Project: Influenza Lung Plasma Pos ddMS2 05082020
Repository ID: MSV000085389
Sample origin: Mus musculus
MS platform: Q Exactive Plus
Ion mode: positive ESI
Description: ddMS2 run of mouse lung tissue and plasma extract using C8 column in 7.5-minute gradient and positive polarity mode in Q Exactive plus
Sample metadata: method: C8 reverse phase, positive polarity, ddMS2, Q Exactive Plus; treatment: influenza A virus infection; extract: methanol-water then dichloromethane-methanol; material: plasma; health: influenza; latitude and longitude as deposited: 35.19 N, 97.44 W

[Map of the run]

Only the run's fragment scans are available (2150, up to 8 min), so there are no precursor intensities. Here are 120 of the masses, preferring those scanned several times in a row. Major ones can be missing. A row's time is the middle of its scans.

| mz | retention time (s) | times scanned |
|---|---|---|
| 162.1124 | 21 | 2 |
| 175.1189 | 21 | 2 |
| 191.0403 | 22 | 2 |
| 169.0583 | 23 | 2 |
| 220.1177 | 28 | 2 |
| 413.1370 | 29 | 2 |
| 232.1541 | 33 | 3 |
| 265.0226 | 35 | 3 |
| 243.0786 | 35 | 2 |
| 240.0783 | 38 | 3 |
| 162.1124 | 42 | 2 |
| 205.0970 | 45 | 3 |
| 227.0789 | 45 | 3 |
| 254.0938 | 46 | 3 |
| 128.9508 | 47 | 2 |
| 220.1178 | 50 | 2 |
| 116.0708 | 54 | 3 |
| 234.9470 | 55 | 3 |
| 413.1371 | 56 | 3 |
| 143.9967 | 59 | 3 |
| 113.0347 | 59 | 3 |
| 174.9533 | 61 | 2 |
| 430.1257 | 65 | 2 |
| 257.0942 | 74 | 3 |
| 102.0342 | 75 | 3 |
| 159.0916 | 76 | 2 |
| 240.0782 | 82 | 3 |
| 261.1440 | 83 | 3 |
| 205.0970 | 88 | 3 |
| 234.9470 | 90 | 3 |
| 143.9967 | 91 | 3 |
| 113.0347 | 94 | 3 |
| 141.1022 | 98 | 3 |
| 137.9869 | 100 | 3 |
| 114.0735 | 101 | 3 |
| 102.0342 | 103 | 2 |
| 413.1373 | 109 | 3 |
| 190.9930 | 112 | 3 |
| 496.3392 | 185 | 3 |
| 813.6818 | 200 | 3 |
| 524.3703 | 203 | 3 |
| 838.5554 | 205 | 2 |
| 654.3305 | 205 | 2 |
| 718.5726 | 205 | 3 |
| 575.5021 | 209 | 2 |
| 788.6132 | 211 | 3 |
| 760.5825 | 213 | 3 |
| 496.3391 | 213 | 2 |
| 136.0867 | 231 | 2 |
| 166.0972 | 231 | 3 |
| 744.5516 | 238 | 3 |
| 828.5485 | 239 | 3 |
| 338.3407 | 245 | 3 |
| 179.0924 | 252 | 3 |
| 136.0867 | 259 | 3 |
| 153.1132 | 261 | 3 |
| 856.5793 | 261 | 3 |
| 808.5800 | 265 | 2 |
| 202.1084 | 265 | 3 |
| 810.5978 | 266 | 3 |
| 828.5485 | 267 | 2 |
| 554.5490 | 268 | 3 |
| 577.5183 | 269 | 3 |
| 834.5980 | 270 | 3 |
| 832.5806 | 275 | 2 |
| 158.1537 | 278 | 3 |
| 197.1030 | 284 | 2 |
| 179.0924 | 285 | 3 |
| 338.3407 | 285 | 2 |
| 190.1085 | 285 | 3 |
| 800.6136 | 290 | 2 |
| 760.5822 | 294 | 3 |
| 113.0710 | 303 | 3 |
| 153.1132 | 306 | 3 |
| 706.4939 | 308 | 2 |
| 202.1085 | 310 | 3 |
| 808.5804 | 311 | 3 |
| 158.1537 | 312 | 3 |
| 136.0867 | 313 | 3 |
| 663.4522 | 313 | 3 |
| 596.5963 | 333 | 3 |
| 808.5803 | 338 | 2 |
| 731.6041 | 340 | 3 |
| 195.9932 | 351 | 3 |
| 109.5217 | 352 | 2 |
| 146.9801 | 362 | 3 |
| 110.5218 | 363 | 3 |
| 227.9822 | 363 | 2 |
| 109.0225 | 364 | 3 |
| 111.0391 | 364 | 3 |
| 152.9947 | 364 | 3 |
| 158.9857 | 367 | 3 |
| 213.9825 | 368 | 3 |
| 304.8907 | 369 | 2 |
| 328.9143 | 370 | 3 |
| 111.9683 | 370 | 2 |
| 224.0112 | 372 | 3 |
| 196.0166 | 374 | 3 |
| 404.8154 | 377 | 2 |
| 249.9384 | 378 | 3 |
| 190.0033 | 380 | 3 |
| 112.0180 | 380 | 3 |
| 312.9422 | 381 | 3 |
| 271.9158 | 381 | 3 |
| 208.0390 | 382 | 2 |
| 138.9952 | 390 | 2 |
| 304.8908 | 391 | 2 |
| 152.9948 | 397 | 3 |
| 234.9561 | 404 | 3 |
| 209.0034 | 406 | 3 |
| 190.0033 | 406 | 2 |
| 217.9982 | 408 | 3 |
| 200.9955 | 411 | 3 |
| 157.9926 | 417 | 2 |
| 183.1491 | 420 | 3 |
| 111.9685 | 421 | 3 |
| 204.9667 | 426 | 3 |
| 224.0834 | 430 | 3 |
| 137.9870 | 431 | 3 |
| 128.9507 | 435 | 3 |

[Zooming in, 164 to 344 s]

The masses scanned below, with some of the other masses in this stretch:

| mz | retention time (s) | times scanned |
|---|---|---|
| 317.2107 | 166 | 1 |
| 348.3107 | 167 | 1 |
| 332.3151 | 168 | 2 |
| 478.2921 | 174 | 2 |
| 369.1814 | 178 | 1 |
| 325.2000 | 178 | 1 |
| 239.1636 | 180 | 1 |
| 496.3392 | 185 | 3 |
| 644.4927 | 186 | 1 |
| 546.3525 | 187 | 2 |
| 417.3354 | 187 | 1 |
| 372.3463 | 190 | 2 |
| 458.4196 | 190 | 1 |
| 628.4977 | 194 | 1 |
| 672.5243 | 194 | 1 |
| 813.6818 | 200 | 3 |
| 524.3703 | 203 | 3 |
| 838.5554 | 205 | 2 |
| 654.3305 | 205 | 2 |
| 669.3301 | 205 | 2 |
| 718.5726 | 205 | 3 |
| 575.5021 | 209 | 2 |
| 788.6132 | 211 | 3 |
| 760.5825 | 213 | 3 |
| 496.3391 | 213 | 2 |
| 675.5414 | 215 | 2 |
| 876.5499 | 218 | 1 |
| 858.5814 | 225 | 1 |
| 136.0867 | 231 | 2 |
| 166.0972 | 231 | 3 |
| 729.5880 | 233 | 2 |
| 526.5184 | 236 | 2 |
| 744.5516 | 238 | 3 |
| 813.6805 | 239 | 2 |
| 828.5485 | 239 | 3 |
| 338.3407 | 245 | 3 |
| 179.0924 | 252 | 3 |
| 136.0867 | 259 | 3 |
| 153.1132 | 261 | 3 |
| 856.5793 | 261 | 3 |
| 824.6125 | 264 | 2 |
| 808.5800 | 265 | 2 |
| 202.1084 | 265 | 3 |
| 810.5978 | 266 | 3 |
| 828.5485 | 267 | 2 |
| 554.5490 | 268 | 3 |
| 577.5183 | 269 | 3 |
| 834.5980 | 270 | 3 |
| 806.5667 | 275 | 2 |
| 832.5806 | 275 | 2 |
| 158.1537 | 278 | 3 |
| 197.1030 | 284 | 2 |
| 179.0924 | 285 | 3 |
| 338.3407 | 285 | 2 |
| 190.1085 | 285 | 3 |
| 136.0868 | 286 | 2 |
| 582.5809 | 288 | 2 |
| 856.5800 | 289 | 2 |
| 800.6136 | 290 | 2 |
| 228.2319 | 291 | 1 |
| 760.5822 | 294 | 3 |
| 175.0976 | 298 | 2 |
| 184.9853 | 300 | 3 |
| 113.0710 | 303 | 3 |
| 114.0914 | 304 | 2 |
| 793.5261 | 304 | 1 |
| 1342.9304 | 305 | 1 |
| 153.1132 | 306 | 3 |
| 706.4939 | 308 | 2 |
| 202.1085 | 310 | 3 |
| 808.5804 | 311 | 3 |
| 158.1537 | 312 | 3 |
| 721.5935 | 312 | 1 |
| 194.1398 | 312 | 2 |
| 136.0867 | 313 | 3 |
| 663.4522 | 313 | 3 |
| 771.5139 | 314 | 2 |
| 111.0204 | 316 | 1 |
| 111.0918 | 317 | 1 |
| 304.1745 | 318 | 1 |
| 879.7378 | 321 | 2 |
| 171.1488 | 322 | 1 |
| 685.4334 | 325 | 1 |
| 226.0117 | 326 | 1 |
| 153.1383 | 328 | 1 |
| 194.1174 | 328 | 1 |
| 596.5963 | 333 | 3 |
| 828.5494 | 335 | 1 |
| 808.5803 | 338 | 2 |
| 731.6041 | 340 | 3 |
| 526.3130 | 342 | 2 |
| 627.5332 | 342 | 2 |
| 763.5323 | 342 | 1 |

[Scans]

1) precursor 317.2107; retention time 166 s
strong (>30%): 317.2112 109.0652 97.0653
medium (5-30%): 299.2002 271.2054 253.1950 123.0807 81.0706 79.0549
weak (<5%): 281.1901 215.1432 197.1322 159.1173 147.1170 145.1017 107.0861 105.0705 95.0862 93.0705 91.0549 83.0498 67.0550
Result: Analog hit: progesterone | CC(=O)C1CCC2C3CCC4=CC(=O)CCC4(C)C3CCC12C | [M+H]+ | delta +1.9793 | +O -CH2. (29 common, 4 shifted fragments) Formula C20H28O3, [M+H]+. Treat the relationship as a lead only.
Peak formulas, by exact mass:
- 317.2112 C20H29O3+ precursor
- 281.1901 C20H25O+
- 215.1432 C15H19O+
- 159.1173 C12H15+
- 147.1170 C11H15+
- 145.1017 C11H13+
- 123.0807 C8H11O+
- 109.0652 C7H9O+
- 107.0861 C8H11+
- 105.0705 C8H9+
- 97.0653 C6H9O+
- 95.0862 C7H11+
- 93.0705 C7H9+
- 91.0549 C7H7+
- 83.0498 C5H7O+
- 81.0706 C6H9+
- 79.0549 C6H7+

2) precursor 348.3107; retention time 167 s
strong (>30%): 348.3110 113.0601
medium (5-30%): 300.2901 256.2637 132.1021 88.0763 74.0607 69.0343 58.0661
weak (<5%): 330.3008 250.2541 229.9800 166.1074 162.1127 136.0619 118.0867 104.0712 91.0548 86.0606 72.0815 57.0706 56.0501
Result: Tentative composition C19H42NO4+. Confidence 0.89.
Peak formulas, by exact mass:
- 348.3110 C19H42NO4+ precursor
- 300.2901 C18H38NO2+
- 256.2637 C16H34NO+
- 132.1021 C6H14NO2+
- 113.0601 C6H9O2+
- 104.0712 C4H10NO2+
- 88.0763 C4H10NO+
- 86.0606 C4H8NO+
- 74.0607 C3H8NO+
- 69.0343 C4H5O+
- 58.0661 C3H8N+
- 57.0706 C4H9+
- 56.0501 C3H6N+

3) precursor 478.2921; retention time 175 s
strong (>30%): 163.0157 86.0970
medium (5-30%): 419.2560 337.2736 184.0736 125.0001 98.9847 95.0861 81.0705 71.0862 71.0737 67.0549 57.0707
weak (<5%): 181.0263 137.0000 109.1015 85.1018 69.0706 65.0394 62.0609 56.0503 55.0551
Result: Tentative composition C23H45NO7P+. Confidence 0.77.
Peak formulas, by exact mass:
- 419.2560 C21H40O6P+
- 337.2736 C21H37O3+
- 184.0736 C5H15NO4P+
- 181.0263 C5H10O5P+
- 163.0157 C5H8O4P+
- 125.0001 C2H6O4P+
- 98.9847 H4O4P+
- 95.0861 C7H11+
- 86.0970 C5H12N+
- 85.1018 C6H13+
- 81.0705 C6H9+
- 71.0862 C5H11+
- 67.0549 C5H7+
- 57.0707 C4H9+
- 55.0551 C4H7+

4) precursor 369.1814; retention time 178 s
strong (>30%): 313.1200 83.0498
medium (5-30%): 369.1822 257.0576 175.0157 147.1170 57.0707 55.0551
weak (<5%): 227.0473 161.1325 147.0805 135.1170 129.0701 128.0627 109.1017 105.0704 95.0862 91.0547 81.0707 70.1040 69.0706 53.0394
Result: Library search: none. Candidate ion formulas, none certain: C19H30O5P+, score 0.51; C24H26NaO2+, score 0.08. The first would be C19H29O5P as [M+H]+. Under C19H30O5P+: peaks explained: 313.1200 C15H22O5P+, 257.0576 C11H14O5P+, 175.0157 C6H8O4P+, 147.1170 C11H15+, 83.0498 C5H7O+, 57.0707 C4H9+, 55.0551 C4H7+. Losses from the precursor: C4H8 to 313.1200.

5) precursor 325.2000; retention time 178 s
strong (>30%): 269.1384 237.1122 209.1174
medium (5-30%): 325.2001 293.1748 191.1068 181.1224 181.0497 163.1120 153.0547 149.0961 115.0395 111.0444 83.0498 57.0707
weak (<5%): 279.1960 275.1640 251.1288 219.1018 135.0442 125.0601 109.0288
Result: Tentative composition C18H29O5+. Confidence 0.84.
Peak formulas, by exact mass:
- 325.2001 C18H29O5+ precursor
- 293.1748 C17H25O4+
- 279.1960 C17H27O3+
- 269.1384 C14H21O5+
- 237.1122 C13H17O4+
- 209.1174 C12H17O3+
- 191.1068 C12H15O2+
- 181.1224 C11H17O2+
- 181.0497 C9H9O4+
- 163.1120 C11H15O+
- 153.0547 C8H9O3+
- 149.0961 C10H13O+
- 125.0601 C7H9O2+
- 115.0395 C5H7O3+
- 111.0444 C6H7O2+
- 83.0498 C5H7O+
- 57.0707 C4H9+

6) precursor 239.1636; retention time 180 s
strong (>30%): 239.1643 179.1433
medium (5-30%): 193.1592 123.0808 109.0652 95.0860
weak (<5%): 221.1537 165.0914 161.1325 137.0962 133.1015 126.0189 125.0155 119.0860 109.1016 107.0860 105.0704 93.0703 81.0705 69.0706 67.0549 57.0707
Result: Ion C14H23O3+, likely [M+H]+ of C14H22O3; structure open. Confidence 0.99.
Peak formulas, by exact mass:
- 239.1643 C14H23O3+ precursor
- 193.1592 C13H21O+
- 179.1433 C12H19O+
- 123.0808 C8H11O+
- 119.0860 C9H11+
- 109.0652 C7H9O+
- 95.0860 C7H11+
- 81.0705 C6H9+

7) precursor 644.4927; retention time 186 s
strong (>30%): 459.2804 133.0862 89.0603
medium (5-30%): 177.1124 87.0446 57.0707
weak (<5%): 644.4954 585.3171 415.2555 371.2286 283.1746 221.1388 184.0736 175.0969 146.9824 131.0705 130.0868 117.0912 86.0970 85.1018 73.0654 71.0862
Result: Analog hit: Polidocanol | CCCCCCCCCCCCOCCOCCOCCOCCOCCOCCOCCOCCOCCO | [M+NH4]+ | delta +44.0262 | +C2H4O. (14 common, 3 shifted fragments) Formula C32H66O11, [M+NH4]+. Treat the relationship as a lead only.
Peak formulas, by exact mass:
- 644.4954 C32H70NO11+ precursor
- 459.2804 C20H43O11+
- 415.2555 C18H39O10+
- 371.2286 C16H35O9+
- 221.1388 C10H21O5+
- 177.1124 C8H17O4+
- 175.0969 C8H15O4+
- 133.0862 C6H13O3+
- 131.0705 C6H11O3+
- 117.0912 C6H13O2+
- 89.0603 C4H9O2+
- 87.0446 C4H7O2+
- 85.1018 C6H13+
- 73.0654 C4H9O+
- 71.0862 C5H11+
- 57.0707 C4H9+

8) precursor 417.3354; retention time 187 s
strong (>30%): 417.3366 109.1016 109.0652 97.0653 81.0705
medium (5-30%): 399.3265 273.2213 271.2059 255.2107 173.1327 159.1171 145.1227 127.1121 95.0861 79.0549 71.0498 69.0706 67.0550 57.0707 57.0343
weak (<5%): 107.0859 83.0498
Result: Ion C27H45O3+, likely [M+H]+ of C27H44O3; structure open. Confidence 0.97.
Possible structures for C27H44O3 [M+H]+ (probability):
- 20,22-Dihydroxycholest-4-en-3-one, CC(C)CCC(O)C(C)(O)C1CCC2C3CCC4=CC(=O)CCC4(C)C3CCC21C: 0.31
- CC(C(O)CCC(C)(C)O)C1CCC2C3CCC4=CC(=O)CCC4(C)C3CCC12C: 0.09
- CC(C)CC(O)CC(C)(O)C1CCC2C3CCC4=CC(=O)CCC4(C)C3CCC21C: 0.08
- stachsterol, CC(C)(O)CCCC(C)(O)C1CCC2C3CCC4=CC(=O)CCC4(C)C3CCC21C: 0.04
- something else: 0.48
Peak formulas, by exact mass:
- 417.3366 C27H45O3+ precursor
- 399.3265 C27H43O2+
- 273.2213 C19H29O+
- 271.2059 C19H27O+
- 255.2107 C19H27+
- 173.1327 C13H17+
- 159.1171 C12H15+
- 145.1227 C8H17O2+
- 127.1121 C8H15O+
- 109.1016 C8H13+
- 109.0652 C7H9O+
- 107.0859 C8H11+
- 97.0653 C6H9O+
- 95.0861 C7H11+
- 83.0498 C5H7O+
- 81.0705 C6H9+
- 79.0549 C6H7+
- 71.0498 C4H7O+
- 69.0706 C5H9+
- 67.0550 C5H7+
- 57.0707 C4H9+
- 57.0343 C3H5O+

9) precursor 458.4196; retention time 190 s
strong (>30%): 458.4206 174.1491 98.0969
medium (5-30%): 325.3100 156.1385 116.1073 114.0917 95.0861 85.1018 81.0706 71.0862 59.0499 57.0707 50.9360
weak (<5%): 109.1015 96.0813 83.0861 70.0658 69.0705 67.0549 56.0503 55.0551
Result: Composition C27H56NO4+; not identified further. Confidence 0.97. Class: Fatty Acyls.
Peak formulas, by exact mass:
- 458.4206 C27H56NO4+ precursor
- 325.3100 C21H41O2+
- 174.1491 C9H20NO2+
- 156.1385 C9H18NO+
- 116.1073 C6H14NO+
- 114.0917 C6H12NO+
- 109.1015 C8H13+
- 98.0969 C6H12N+
- 96.0813 C6H10N+
- 95.0861 C7H11+
- 85.1018 C6H13+
- 83.0861 C6H11+
- 81.0706 C6H9+
- 71.0862 C5H11+
- 70.0658 C4H8N+
- 69.0705 C5H9+
- 67.0549 C5H7+
- 59.0499 C3H7O+
- 57.0707 C4H9+
- 56.0503 C3H6N+
- 55.0551 C4H7+

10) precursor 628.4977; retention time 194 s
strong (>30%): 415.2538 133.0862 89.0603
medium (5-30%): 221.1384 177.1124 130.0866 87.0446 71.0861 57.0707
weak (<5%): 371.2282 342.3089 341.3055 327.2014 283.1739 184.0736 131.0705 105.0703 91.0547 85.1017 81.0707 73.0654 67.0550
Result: Composition C32H70NO10+; not identified further. Confidence 0.99. Class: Organooxygen compounds.
Peak formulas, by exact mass:
- 415.2538 C18H39O10+
- 371.2282 C16H35O9+
- 327.2014 C14H31O8+
- 221.1384 C10H21O5+
- 177.1124 C8H17O4+
- 133.0862 C6H13O3+
- 91.0547 C7H7+
- 89.0603 C4H9O2+
- 87.0446 C4H7O2+
- 71.0861 C5H11+
- 57.0707 C4H9+

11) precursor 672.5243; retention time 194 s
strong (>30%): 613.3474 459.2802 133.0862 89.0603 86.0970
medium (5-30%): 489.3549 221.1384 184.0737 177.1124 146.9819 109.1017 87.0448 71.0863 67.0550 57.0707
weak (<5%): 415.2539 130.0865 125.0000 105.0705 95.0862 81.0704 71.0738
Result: Composition C34H74NO11+; not identified further. Confidence 0.93.
Peak formulas, by exact mass:
- 459.2802 C20H43O11+
- 221.1384 C10H21O5+
- 177.1124 C8H17O4+
- 133.0862 C6H13O3+
- 109.1017 C8H13+
- 105.0705 C8H9+
- 95.0862 C7H11+
- 89.0603 C4H9O2+
- 87.0448 C4H7O2+
- 81.0704 C6H9+
- 71.0863 C5H11+
- 67.0550 C5H7+
- 57.0707 C4H9+

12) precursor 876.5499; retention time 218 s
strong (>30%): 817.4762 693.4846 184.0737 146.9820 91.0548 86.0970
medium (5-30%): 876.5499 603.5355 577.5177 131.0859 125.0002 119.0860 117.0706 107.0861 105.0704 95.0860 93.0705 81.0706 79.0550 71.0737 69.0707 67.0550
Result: Likely the lipid PC 42:10 (C50H80NO8P, [M+Na]+). Confidence 0.81.
Peak formulas, by exact mass:
- 876.5499 C50H80NNaO8P+ precursor
- 577.5177 C35H70NaO4+
- 146.9820 C2H5NaO4P+
- 131.0859 C10H11+
- 119.0860 C9H11+
- 117.0706 C9H9+
- 107.0861 C8H11+
- 105.0704 C8H9+
- 95.0860 C7H11+
- 93.0705 C7H9+
- 91.0548 C7H7+
- 86.0970 C5H12N+
- 81.0706 C6H9+
- 79.0550 C6H7+
- 69.0707 C5H9+
- 67.0550 C5H7+

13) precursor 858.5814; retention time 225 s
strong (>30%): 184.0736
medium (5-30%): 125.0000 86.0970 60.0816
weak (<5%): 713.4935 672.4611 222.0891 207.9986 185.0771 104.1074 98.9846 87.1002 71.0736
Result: Tentative composition C46H85NO11P+. Confidence 0.80.
Peak formulas, by exact mass:
- 184.0736 C5H15NO4P+
- 125.0000 C2H6O4P+
- 86.0970 C5H12N+
- 60.0816 C3H10N+

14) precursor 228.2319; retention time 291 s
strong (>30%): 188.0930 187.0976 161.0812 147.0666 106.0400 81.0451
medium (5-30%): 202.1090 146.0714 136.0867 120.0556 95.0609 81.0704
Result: Tentative composition C14H30NO+. A better scan would help confirm this. Some main peaks are unassigned, so the spectrum may be mixed.

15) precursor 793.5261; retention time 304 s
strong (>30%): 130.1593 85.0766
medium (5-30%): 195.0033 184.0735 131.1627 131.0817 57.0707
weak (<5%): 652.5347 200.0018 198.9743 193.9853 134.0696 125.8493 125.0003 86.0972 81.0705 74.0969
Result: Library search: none. No confident formula. By mass alone: 131.0817 C5H11N2O2+, 130.1593 C8H20N+, 85.0766 C4H9N2+, 57.0707 C4H9+.

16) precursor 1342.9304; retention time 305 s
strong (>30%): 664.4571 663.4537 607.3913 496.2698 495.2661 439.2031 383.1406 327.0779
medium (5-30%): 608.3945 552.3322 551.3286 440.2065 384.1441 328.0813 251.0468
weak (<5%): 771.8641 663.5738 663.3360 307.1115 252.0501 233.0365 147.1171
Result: Tentative composition C84H130NO8P2+. This ion alone may not settle the call.

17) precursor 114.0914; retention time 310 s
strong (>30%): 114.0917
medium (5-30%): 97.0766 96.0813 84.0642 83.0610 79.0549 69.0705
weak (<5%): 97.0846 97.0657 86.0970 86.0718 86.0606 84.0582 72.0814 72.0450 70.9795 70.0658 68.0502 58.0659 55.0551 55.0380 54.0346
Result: Composition C6H12NO+; not identified further. Confidence 1.00.
Peak formulas, by exact mass:
- 114.0917 C6H12NO+ precursor
- 97.0657 C6H9O+
- 96.0813 C6H10N+
- 86.0970 C5H12N+
- 86.0606 C4H8NO+
- 79.0549 C6H7+
- 72.0814 C4H10N+
- 72.0450 C3H6NO+
- 70.0658 C4H8N+
- 69.0705 C5H9+
- 68.0502 C4H6N+
- 58.0659 C3H8N+
- 55.0551 C4H7+
- 54.0346 C3H4N+

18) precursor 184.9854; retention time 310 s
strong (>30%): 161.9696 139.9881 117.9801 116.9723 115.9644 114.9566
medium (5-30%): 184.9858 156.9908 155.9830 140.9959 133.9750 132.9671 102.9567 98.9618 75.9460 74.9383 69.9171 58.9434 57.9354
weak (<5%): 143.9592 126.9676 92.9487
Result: Reads as inorganic or metal-containing ion. Confidence 0.80.

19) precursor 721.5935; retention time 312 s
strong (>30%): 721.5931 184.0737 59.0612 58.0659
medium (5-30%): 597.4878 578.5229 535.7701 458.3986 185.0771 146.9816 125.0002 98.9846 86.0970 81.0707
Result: Tentative composition C40H83NO7P+. What was isolated is the M+1 isotope of that ion. Confidence 0.87.

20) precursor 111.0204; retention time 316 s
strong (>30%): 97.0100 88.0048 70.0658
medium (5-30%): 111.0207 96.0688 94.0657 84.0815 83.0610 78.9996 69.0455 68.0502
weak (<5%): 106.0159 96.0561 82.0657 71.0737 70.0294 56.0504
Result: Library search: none. No confident formula.

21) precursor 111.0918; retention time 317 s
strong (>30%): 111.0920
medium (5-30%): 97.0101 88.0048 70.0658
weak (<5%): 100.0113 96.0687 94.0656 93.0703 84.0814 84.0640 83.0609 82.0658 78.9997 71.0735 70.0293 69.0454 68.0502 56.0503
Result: Composition C6H11N2+; not identified further.

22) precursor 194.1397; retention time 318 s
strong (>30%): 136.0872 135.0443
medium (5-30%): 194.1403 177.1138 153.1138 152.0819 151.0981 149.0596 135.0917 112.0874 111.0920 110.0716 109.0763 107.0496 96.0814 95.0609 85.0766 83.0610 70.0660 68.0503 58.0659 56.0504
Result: Tentative composition C9H16N5+. Confidence 0.83.
Peak formulas, by exact mass:
- 194.1403 C9H16N5+ precursor
- 153.1138 C7H13N4+
- 151.0981 C7H11N4+
- 136.0872 C7H10N3+
- 135.0917 C8H11N2+
- 112.0874 C5H10N3+
- 111.0920 C6H11N2+
- 110.0716 C5H8N3+
- 109.0763 C6H9N2+
- 96.0814 C6H10N+
- 95.0609 C5H7N2+
- 85.0766 C4H9N2+
- 83.0610 C4H7N2+
- 70.0660 C4H8N+
- 68.0503 C4H6N+
- 58.0659 C3H8N+
- 56.0504 C3H6N+

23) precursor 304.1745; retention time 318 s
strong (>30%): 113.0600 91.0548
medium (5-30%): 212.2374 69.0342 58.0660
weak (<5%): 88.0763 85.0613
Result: [M+NH4]+ of C14H22O6, probably C=C(C)C(=O)OCCOCCOCCOC(=O)C(=C)C. Confidence 0.75.
Possible structures for C14H22O6 [M+NH4]+ (probability):
- C=C(C)C(=O)OCCOCCOCCOC(=O)C(=C)C: 0.75
- something else: 0.25
Peak formulas, by exact mass:
- 113.0600 C6H9O2+ (piece *CCOC(=O)C(=C)C)
- 91.0548 C7H7+
- 69.0342 C4H5O+ (piece *C(=O)C(=C)C)

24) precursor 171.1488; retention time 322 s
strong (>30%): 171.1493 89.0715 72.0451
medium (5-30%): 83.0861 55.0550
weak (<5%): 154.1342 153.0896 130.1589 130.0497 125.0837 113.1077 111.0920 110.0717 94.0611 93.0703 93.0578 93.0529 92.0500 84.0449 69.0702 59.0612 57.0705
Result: Ion C9H19N2O+, likely [M+H]+ of C9H18N2O; structure open. Confidence 0.89.
Possible structures for C9H18N2O [M+H]+ (probability):
- 3-Cyclohexyl-1,1-dimethylurea, CN(C)C(=O)NC1CCCCC1: 0.28
- something else: 0.72
Peak formulas, by exact mass:
- 171.1493 C9H19N2O+ precursor
- 113.1077 C6H13N2+
- 92.0500 C6H6N+
- 89.0715 C3H9N2O+
- 83.0861 C6H11+
- 72.0451 C3H6NO+
- 55.0550 C4H7+

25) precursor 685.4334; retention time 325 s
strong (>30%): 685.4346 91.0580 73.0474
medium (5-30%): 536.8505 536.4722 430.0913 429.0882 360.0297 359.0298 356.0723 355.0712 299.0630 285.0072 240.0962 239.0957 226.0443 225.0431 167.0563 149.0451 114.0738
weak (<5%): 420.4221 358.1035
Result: Composition C42H63NaO4P+; not identified further. This ion alone may not settle the call.

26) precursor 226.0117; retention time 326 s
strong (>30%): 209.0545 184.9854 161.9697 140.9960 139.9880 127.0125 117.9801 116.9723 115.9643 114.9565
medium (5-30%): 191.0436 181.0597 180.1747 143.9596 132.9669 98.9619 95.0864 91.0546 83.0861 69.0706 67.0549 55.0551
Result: Reads as inorganic or metal-containing ion. Confidence 0.80.

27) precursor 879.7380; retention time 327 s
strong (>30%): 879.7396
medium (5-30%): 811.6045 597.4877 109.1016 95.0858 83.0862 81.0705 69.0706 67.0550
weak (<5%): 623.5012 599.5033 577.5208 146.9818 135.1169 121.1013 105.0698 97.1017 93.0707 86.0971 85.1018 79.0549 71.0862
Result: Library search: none. No confident formula. By mass alone: 135.1169 C10H15+, 121.1013 C9H13+, 109.1016 C8H13+, 105.0698 C8H9+, 97.1017 C7H13+, 95.0858 C7H11+, 93.0707 C7H9+, 86.0971 C5H12N+, 85.1018 C6H13+, 83.0862 C6H11+, 81.0705 C6H9+, 79.0549 C6H7+, 71.0862 C5H11+, 69.0706 C5H9+, 67.0550 C5H7+.

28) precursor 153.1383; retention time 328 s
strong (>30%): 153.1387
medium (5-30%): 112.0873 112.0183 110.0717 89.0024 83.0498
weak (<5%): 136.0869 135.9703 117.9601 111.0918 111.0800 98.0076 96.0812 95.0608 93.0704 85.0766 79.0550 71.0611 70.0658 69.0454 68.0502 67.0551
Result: Tentative composition C9H17N2+. A better scan would help confirm this.

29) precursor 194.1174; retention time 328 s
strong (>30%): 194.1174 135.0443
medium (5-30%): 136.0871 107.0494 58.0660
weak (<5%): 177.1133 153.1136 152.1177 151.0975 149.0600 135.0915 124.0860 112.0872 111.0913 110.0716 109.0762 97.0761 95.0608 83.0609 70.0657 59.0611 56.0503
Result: Ion C11H16NO2+, likely [M+H]+ of C11H15NO2; structure open. A better scan would help confirm this. Confidence 0.87.
Peak formulas, by exact mass:
- 194.1174 C11H16NO2+ precursor
- 149.0600 C9H9O2+
- 135.0443 C8H7O2+
- 107.0494 C7H7O+
- 70.0657 C4H8N+
- 58.0660 C3H8N+

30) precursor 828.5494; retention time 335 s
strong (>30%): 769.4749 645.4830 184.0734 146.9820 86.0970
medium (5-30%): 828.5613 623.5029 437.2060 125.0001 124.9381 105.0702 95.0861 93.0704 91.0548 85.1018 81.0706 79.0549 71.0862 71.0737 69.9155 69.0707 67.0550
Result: Ion C46H80NNaO8P+, likely [M+Na]+ of C46H80NO8P; structure open. Confidence 0.83.
Peak formulas, by exact mass:
- 828.5613 C46H80NNaO8P+ precursor
- 146.9820 C2H5NaO4P+
- 105.0702 C8H9+
- 95.0861 C7H11+
- 93.0704 C7H9+
- 91.0548 C7H7+
- 86.0970 C5H12N+
- 85.1018 C6H13+
- 81.0706 C6H9+
- 79.0549 C6H7+
- 71.0862 C5H11+
- 69.0707 C5H9+
- 67.0550 C5H7+

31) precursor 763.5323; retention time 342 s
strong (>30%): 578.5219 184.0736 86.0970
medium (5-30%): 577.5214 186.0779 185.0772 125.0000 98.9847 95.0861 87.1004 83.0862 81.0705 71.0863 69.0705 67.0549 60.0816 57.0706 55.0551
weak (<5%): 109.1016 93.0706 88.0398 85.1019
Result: Likely the lipid PS 34:1 (C40H76NO10P, [M+H]+). What was isolated is the M+1 isotope of that ion. Confidence 0.72.

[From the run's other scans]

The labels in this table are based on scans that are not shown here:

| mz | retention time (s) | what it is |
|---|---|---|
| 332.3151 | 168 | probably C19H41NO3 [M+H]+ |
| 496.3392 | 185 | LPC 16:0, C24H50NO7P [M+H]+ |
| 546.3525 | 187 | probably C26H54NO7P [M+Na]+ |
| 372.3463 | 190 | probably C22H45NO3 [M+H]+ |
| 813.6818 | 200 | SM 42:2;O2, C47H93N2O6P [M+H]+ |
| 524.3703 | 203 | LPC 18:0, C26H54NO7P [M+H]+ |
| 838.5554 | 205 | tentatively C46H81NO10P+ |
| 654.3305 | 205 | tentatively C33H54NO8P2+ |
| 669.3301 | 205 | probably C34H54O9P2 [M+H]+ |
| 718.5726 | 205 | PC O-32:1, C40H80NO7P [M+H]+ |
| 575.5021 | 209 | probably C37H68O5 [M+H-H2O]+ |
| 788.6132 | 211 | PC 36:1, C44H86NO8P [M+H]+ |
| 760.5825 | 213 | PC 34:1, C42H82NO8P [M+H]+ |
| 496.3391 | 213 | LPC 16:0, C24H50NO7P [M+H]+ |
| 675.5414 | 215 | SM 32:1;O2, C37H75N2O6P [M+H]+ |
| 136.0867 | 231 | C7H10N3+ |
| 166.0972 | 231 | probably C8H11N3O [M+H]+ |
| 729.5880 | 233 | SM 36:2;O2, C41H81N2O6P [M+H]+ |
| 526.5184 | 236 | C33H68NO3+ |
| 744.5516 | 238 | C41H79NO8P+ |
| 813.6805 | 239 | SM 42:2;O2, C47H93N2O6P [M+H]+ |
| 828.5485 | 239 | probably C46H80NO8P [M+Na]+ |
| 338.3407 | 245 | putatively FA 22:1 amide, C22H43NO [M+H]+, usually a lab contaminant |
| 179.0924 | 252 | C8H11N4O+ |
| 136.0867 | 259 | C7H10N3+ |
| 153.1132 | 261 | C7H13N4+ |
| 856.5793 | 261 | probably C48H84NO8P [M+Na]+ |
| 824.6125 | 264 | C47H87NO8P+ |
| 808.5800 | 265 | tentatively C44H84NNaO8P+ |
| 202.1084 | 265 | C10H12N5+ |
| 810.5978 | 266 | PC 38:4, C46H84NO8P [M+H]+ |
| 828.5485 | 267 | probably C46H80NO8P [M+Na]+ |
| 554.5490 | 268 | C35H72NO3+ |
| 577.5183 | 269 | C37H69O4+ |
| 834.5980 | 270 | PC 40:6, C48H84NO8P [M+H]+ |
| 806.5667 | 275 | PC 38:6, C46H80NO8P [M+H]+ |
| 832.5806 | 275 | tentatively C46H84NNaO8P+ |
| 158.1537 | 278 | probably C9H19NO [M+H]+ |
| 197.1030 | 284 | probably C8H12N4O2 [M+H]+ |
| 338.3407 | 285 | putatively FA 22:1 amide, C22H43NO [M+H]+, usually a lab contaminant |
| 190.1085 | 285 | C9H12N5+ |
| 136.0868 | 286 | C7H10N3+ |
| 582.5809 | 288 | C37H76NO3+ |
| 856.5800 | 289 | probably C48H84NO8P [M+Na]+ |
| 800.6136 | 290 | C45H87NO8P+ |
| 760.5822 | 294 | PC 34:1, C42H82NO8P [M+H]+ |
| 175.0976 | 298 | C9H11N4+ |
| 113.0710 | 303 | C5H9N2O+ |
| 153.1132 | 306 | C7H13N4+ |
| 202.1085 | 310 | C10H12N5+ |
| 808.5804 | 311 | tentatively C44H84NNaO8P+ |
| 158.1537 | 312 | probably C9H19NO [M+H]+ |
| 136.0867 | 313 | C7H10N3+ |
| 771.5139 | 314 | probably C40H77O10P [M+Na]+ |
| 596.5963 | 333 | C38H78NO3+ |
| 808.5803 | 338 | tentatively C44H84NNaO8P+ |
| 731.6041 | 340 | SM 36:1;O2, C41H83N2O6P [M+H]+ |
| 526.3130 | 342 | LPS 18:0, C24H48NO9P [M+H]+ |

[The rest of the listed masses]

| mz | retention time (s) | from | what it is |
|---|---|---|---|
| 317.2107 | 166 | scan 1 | probably C20H28O3 [M+H]+ |
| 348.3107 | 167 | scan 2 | tentatively C19H42NO4+ |
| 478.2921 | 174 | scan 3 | tentatively C23H45NO7P+ |
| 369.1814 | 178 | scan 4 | unassigned |
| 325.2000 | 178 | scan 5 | tentatively C18H29O5+ |
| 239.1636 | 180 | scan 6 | probably C14H22O3 [M+H]+ |
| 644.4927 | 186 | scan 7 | probably C32H66O11 [M+NH4]+, in a PEG-type series, so probably a contaminant |
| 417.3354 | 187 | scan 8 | probably C27H44O3 [M+H]+ |
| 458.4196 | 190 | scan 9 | C27H56NO4+ |
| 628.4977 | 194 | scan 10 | C32H70NO10+ |
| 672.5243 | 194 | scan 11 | C34H74NO11+ |
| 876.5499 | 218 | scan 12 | likely PC 42:10, C50H80NO8P [M+Na]+ |
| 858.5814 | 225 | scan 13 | tentatively C46H85NO11P+ |
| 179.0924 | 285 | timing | probably [M+H-H2O]+ of the molecule that gives 197.1030 (C8H12N4O2) |
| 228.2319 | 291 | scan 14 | tentatively C14H30NO+ (the spectrum may be mixed) |
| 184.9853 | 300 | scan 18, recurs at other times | probably an inorganic or metal-containing ion (perhaps background, or a peak's tail) |
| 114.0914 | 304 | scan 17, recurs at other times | C6H12NO+ (perhaps background, or a peak's tail) |
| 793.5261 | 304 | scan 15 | unassigned |
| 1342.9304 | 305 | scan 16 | tentatively C84H130NO8P2+ |
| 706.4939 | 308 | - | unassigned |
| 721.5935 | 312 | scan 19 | perhaps an isotope peak of C40H83NO7P+ |
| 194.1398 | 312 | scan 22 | tentatively C9H16N5+ |
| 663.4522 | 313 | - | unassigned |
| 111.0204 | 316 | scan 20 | unassigned |
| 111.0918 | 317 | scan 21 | probably C6H11N2+ |
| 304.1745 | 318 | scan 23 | likely C=C(C)C(=O)OCCOCCOCCOC(=O)C(=C)C, C14H22O6 [M+NH4]+, usually a lab contaminant |
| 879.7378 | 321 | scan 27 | unassigned |
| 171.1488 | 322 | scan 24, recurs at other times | probably C9H18N2O [M+H]+ (perhaps background, or a peak's tail) |
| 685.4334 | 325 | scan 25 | probably C42H63NaO4P+ |
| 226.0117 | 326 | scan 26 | probably an inorganic or metal-containing ion |
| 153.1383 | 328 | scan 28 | tentatively C9H17N2+ |
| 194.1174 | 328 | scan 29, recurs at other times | probably C11H15NO2 [M+H]+ (perhaps background, or a peak's tail) |
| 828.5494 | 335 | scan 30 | probably C46H80NO8P [M+Na]+ |
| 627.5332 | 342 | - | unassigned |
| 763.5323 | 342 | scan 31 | perhaps an isotope peak of C40H77NO10P+ |

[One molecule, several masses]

- At 284 s, 2 masses probably come from one molecule, C8H12N4O2: 197.1030 [M+H]+ and 179.0924 [M+H-H2O]+.